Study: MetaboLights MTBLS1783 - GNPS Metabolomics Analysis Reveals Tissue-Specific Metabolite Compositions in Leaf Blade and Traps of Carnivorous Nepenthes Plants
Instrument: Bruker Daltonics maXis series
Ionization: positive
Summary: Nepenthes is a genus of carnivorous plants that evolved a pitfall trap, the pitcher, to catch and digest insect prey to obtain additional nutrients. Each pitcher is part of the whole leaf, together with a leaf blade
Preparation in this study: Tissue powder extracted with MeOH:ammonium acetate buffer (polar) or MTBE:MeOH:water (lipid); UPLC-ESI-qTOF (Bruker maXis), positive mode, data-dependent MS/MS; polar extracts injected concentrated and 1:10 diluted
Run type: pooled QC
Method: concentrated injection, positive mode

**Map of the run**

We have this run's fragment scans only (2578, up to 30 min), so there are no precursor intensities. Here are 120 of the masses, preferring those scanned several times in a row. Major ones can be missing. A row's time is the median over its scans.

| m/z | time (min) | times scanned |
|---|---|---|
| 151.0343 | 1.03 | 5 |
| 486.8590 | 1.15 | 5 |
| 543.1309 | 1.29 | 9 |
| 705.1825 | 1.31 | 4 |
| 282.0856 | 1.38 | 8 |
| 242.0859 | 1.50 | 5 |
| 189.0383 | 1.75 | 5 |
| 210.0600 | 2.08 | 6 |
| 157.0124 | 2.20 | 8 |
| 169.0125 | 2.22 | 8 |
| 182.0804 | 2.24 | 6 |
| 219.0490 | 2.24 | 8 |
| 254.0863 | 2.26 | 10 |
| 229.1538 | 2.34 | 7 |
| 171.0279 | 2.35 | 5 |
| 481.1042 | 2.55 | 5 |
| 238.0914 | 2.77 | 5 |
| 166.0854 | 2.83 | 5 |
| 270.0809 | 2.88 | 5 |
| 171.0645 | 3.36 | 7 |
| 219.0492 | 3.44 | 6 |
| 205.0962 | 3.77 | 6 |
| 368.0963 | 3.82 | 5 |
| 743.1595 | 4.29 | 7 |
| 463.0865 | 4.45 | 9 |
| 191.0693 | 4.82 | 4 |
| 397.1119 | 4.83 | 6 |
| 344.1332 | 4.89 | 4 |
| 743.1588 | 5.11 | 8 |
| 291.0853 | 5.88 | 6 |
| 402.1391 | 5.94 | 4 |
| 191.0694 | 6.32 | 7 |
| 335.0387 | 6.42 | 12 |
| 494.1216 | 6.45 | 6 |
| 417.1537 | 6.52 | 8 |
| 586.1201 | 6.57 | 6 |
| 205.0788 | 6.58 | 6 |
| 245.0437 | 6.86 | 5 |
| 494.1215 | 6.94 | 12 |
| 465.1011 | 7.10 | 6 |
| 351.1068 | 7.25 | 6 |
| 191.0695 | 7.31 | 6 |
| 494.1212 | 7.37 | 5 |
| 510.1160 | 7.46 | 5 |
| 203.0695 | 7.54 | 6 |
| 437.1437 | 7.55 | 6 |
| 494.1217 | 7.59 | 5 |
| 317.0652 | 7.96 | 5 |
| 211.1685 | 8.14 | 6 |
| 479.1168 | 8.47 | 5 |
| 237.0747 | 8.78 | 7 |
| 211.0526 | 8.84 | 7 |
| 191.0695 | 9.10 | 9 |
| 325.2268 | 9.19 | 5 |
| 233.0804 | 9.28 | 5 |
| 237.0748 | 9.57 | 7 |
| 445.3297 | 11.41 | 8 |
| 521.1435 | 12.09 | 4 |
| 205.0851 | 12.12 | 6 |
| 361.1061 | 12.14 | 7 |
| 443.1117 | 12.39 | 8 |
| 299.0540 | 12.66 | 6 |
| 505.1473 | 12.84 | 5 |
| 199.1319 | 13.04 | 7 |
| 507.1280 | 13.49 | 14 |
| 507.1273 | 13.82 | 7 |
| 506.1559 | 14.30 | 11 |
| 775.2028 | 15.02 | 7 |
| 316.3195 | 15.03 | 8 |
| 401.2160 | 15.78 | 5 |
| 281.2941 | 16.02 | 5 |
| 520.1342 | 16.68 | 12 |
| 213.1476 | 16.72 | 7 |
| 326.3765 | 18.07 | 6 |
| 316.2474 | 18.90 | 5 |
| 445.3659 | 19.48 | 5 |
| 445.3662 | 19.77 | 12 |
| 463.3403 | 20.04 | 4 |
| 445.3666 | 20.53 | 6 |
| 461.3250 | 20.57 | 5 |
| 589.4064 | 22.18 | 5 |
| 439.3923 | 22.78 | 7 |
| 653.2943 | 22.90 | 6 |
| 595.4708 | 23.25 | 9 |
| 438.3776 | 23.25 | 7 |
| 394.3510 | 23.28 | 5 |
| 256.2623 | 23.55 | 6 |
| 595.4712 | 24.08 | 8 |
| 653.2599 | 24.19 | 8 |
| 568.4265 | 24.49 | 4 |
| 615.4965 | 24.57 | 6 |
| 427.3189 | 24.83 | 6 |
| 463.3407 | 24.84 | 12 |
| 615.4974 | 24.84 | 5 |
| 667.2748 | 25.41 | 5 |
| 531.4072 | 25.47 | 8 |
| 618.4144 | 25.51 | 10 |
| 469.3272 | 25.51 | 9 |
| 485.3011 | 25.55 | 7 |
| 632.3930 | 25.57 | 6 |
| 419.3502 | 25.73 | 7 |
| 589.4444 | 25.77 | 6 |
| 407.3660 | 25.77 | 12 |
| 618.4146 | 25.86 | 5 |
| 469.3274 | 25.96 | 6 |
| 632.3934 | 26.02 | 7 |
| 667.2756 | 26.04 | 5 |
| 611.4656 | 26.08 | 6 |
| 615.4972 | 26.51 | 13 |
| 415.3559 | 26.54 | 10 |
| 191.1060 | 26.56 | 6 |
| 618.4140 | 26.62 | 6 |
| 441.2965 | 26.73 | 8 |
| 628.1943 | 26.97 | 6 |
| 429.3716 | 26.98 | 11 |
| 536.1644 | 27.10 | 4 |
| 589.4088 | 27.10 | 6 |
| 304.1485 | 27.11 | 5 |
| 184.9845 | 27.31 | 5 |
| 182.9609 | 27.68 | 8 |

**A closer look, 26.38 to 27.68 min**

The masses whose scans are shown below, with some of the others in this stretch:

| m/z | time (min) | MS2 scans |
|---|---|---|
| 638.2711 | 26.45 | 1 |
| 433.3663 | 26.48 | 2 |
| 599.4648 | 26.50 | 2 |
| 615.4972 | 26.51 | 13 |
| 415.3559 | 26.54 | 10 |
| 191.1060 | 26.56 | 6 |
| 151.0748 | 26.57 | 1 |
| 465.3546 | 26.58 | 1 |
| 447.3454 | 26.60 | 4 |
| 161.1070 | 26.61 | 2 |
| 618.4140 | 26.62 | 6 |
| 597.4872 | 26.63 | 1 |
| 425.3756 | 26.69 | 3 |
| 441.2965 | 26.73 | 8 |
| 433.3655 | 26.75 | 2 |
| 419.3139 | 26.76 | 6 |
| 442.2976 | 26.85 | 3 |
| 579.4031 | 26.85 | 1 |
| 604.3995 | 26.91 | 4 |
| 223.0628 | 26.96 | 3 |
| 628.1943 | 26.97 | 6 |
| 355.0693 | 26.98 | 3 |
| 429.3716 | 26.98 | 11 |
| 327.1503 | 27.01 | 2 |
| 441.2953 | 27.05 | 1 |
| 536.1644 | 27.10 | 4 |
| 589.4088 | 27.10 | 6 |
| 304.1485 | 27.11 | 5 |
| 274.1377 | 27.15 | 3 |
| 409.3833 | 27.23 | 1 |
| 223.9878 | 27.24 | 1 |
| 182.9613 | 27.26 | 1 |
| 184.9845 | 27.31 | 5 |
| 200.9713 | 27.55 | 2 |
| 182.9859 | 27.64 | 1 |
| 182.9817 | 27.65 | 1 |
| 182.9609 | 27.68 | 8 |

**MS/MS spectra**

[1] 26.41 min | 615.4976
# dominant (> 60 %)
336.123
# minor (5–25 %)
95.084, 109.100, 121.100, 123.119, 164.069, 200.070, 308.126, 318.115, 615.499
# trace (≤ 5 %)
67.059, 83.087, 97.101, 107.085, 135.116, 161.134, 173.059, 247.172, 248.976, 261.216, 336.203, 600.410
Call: Composition C39H67O5+; not identified further. A better scan would help confirm this. Much of the strong signal is not assigned to this ion.

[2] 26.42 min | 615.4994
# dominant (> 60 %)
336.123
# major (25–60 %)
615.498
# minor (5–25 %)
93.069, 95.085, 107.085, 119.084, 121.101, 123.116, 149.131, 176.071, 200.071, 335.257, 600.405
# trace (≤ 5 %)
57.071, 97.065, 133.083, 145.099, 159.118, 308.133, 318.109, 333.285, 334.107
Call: Low-mass fragments fit 123.116 C9H15+, 121.101 C9H13+, 107.085 C8H11+, 95.085 C7H11+.

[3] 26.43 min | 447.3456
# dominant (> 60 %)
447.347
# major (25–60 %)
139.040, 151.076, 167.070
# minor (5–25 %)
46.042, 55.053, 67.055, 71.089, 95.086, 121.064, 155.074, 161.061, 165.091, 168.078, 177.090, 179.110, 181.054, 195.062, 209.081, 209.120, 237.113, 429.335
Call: Tentative composition C28H47O4+.

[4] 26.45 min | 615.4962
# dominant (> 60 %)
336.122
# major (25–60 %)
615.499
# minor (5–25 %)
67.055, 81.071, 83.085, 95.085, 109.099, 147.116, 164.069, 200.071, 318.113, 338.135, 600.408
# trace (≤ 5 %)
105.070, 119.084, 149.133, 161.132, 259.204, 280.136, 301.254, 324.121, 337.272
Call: Composition C39H67O5+; not identified further. A better scan would help confirm this. Much of the strong signal is not assigned to this ion.

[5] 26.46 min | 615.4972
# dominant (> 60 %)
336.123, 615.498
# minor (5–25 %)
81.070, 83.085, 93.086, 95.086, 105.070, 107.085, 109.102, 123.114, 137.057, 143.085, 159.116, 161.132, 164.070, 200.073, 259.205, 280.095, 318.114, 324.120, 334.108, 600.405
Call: Composition C39H67O5+; not identified further. A better scan would help confirm this.

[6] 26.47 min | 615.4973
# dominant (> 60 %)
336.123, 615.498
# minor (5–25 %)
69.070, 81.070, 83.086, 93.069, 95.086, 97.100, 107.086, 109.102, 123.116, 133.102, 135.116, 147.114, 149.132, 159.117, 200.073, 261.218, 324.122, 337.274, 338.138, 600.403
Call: Composition C39H67O5+; not identified further. A better scan would help confirm this. Much of the strong signal is not assigned to this ion.

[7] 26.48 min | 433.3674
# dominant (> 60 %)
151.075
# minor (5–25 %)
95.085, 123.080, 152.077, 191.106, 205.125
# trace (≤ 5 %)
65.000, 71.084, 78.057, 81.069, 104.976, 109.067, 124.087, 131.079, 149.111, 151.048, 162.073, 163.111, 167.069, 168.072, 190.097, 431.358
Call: Tentative composition C28H49O3+. A better scan would help confirm this. Confidence 0.78.
Annotated peaks:
- 71.084: C5H11+
- 95.085: C7H11+
- 123.080: C8H11O+
- 151.075: C9H11O2+
- 191.106: C12H15O2+
Candidates for C28H48O3 [M+H]+, with the chance of each:
- 13'-Hydroxy-gamma-tocopherol, Cc1c(O)cc2c(c1C)OC(C)(CCCC(C)CCCC(C)CCCC(C)CO)CC2 15%
- Cc1cc(O)c(CO)c2c1OC(C)(CCCC(C)CCCC(C)CCCC(C)C)CC2 3%
- none of these 82%

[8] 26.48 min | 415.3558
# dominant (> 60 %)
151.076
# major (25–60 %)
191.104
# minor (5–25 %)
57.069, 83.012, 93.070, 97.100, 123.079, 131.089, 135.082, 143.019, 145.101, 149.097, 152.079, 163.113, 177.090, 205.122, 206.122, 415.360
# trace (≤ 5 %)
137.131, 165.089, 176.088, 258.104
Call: C28H47O2+; most likely C28H46O2 as [M+H]+. No structure assigned. Confidence 0.70. Likely class: Prenol lipids.
Annotated peaks:
- 57.069: C4H9+
- 83.012: C4H3O2+
- 93.070: C7H9+
- 145.101: C11H13+
- 151.076: C9H11O2+
- 177.090: C11H13O2+
- 205.122: C13H17O2+
- 415.360: precursor
Candidates for C28H46O2 [M+H]+, with the chance of each:
- CC(=CCCC1(C)CCc2cc(O)c(C)c(C)c2O1)CCCC(C)CCCC(C)C 14%
- CC(C)=CCCC(C)CCCC(C)CCCC1(C)CCc2cc(O)c(C)c(C)c2O1 11%
- CC(=CCCC(C)CCCC1(C)CCc2cc(O)c(C)c(C)c2O1)CCCC(C)C 10%
- CC(=CCCC1(C)CCc2c(C)c(O)cc(C)c2O1)CCCC(C)CCCC(C)C 8%
- CC(C)=CCCC(C)CCCC(C)CCCC1(C)CCc2c(C)c(O)cc(C)c2O1 7%
- none of these 50%

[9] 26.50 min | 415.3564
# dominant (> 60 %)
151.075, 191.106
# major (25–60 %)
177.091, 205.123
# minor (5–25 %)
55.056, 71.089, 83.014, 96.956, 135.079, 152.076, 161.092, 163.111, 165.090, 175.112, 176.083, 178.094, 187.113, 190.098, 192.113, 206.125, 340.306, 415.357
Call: Tentative composition C28H47O2+. Confidence 0.55.
Annotated peaks:
- 135.079: C9H11O+
- 151.075: C9H11O2+
- 163.111: C11H15O+
- 175.112: C12H15O+
- 177.091: C11H13O2+
- 191.106: C12H15O2+
- 205.123: C13H17O2+
- 415.357: precursor
Candidates for C28H46O2 [M+H]+, with the chance of each:
- CC(=CCC1=CC(=O)C(C)=C(C)C1=O)CCCC(C)CCCC(C)CCCC(C)C 15%
- CC(C)=CCCC(C)CCCC(C)CCCC1(C)CCc2cc(O)c(C)c(C)c2O1 8%
- none of these 77%

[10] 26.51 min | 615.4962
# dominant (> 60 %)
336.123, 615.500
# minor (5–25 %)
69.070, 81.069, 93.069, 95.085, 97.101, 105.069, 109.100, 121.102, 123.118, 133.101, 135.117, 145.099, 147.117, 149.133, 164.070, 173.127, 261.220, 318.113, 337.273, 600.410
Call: Composition C39H67O5+; not identified further.

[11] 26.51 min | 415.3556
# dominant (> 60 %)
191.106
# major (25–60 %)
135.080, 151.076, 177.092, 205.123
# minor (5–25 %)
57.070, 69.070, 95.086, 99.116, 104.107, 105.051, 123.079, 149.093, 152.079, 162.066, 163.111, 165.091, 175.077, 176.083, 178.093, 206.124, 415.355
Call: Tentative composition C28H47O2+. Confidence 0.55.
Annotated peaks:
- 57.070: C4H9+
- 69.070: C5H9+
- 95.086: C7H11+
- 99.116: C7H15+
- 123.079: C8H11O+
- 135.080: C9H11O+
- 151.076: C9H11O2+
- 162.066: C10H10O2+•
- 163.111: C11H15O+
- 165.091: C10H13O2+
- 176.083: C11H12O2+•
- 191.106: C12H15O2+
- 415.355: precursor
Candidates for C28H46O2 [M+H]+, with the chance of each:
- CC(=CCC1=CC(=O)C(C)=C(C)C1=O)CCCC(C)CCCC(C)CCCC(C)C 15%
- CC(C)=CCCC(C)CCCC(C)CCCC1(C)CCc2cc(O)c(C)c(C)c2O1 8%
- none of these 77%

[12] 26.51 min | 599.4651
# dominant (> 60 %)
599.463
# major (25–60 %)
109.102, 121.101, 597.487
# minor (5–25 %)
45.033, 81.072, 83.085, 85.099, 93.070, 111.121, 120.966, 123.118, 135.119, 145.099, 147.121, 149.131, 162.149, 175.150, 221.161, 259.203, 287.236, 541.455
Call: Composition C38H63O5+; not identified further.

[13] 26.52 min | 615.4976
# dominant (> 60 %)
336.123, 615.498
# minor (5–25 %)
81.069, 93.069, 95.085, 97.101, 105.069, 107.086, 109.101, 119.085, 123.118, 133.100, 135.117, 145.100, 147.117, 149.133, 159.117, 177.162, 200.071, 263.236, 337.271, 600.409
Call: Tentative composition C39H67O5+.

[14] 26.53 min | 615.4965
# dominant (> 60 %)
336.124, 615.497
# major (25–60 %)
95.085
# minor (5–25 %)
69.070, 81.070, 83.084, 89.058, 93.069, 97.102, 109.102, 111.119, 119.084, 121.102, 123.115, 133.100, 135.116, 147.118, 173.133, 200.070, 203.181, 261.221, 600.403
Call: C39H67O5+; most likely C39H66O5 as [M+H]+. No structure assigned.

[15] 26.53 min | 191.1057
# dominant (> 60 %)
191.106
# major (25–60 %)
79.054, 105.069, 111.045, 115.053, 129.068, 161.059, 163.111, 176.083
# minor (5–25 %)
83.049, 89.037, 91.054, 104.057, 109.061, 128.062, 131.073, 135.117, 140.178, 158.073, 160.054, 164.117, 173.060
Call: Composition C12H15O2+; not identified further. Confidence 1.00.
Annotated peaks:
- 79.054: C6H7+
- 83.049: C5H7O+
- 91.054: C7H7+
- 105.069: C8H9+ (C4H6O2 lost)
- 115.053: C9H7+ (C3H8O2 lost)
- 128.062: C10H8+•
- 135.117: C10H15+ (C2O2 lost)
- 158.073: C11H10O+•
- 161.059: C10H9O2+ (C2H6 lost)
- 163.111: C11H15O+ (CO lost)
- 176.083: C11H12O2+•
- 191.106: precursor
Candidates for C12H14O2 [M+H]+, with the chance of each:
- Ligustilide, CCCC=C1OC(=O)C2=C1CCC=C2 33%
- 2,2,3,4-tetramethyl-1-benzofuran-6-one, CC1=CC(=O)C=C2OC(C)(C)C(C)=C12 5%
- none of these 62%

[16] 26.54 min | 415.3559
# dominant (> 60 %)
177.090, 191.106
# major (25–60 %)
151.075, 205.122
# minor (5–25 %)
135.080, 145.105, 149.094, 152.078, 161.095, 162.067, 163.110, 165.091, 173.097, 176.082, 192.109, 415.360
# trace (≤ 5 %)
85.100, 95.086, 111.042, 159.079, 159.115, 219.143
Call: Tentative composition C28H47O2+. Confidence 0.55.
Annotated peaks:
- 85.100: C6H13+
- 135.080: C9H11O+
- 151.075: C9H11O2+
- 161.095: C11H13O+
- 165.091: C10H13O2+
- 176.082: C11H12O2+•
- 177.090: C11H13O2+
- 191.106: C12H15O2+
- 205.122: C13H17O2+
- 415.360: precursor
Candidates for C28H46O2 [M+H]+, with the chance of each:
- CC(=CCC1=CC(=O)C(C)=C(C)C1=O)CCCC(C)CCCC(C)CCCC(C)C 15%
- CC(C)=CCCC(C)CCCC(C)CCCC1(C)CCc2cc(O)c(C)c(C)c2O1 8%
- none of these 77%

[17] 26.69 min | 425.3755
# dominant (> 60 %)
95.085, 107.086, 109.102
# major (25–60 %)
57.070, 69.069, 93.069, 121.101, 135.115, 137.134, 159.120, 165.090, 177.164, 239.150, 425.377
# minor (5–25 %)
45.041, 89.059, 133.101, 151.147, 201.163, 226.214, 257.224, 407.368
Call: Composition C30H49O+; not identified further. Confidence 0.98.
Annotated peaks:
- 57.070: C4H9+
- 93.069: C7H9+
- 95.085: C7H11+
- 107.086: C8H11+
- 109.102: C8H13+
- 121.101: C9H13+
- 133.101: C10H13+
- 177.164: C13H21+
- 201.163: C15H21+
- 425.377: precursor

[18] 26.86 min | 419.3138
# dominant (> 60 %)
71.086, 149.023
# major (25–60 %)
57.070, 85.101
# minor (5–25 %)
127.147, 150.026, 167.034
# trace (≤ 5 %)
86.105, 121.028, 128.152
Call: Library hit: Diisononyl phthalate; C26H42O4; [M+H]+; CC(C)CCCCCCOC(=O)c1ccccc1C(=O)OCCCCCCC(C)C. Stereochemistry is not determined. (Benzenoids > Benzene and substituted derivatives).
Annotated peaks:
- 57.070: C4H9+
- 71.086: C5H11+
- 85.101: C6H13+
- 121.028: C7H5O2+
- 149.023: C8H5O3+

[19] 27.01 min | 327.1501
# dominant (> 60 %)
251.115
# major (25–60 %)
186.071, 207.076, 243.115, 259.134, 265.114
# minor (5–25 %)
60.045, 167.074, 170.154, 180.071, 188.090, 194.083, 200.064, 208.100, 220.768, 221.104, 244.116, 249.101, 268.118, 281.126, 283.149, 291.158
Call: Low-mass fragments fit 170.154 C10H20NO+, 60.045 C2H6NO+.

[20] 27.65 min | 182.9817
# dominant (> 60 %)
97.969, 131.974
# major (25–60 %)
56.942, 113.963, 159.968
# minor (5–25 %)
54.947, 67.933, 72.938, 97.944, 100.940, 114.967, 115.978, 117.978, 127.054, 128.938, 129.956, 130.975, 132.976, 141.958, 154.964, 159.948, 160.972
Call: Reads as inorganic or metal-containing ion. Confidence 0.65.

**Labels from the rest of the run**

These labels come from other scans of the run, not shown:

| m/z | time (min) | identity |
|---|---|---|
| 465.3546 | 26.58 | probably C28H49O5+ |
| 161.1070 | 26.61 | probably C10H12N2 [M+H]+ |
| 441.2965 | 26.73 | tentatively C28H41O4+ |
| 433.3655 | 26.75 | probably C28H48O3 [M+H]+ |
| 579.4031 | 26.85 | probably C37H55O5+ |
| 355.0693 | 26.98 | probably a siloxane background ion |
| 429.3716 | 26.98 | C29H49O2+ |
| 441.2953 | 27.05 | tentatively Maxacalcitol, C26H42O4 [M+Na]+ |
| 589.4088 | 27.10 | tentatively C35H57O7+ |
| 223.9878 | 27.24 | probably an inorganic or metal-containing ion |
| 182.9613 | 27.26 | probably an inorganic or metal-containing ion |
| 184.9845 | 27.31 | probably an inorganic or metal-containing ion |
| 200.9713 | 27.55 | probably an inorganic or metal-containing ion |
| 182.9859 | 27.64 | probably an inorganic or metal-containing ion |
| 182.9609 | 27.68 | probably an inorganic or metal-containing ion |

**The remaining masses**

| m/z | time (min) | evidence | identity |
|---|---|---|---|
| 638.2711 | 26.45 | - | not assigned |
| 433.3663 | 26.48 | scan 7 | tentatively C28H49O3+ |
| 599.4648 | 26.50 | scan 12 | probably C38H63O5+ |
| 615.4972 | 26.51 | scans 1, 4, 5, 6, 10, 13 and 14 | probably C39H66O5 [M+H]+ |
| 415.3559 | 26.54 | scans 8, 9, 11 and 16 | probably C28H46O2 [M+H]+ |
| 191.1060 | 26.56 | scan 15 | C12H15O2+ |
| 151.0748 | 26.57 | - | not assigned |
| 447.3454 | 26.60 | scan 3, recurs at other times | tentatively C28H47O4+ (perhaps background, or a peak's tail) |
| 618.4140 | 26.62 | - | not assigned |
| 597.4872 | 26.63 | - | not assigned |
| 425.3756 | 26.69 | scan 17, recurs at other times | C30H49O+ (perhaps background, or a peak's tail) |
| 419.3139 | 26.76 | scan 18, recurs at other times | putatively Diisononyl phthalate or an isomer, C26H42O4 [M+H]+, usually a lab contaminant (perhaps background, or a peak's tail) |
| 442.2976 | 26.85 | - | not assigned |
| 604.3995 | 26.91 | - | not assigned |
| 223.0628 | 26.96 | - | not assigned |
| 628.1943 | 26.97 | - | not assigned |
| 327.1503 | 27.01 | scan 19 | not assigned |
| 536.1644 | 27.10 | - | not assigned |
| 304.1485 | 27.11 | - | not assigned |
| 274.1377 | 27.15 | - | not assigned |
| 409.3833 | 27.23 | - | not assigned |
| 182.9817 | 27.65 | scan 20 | probably an inorganic or metal-containing ion |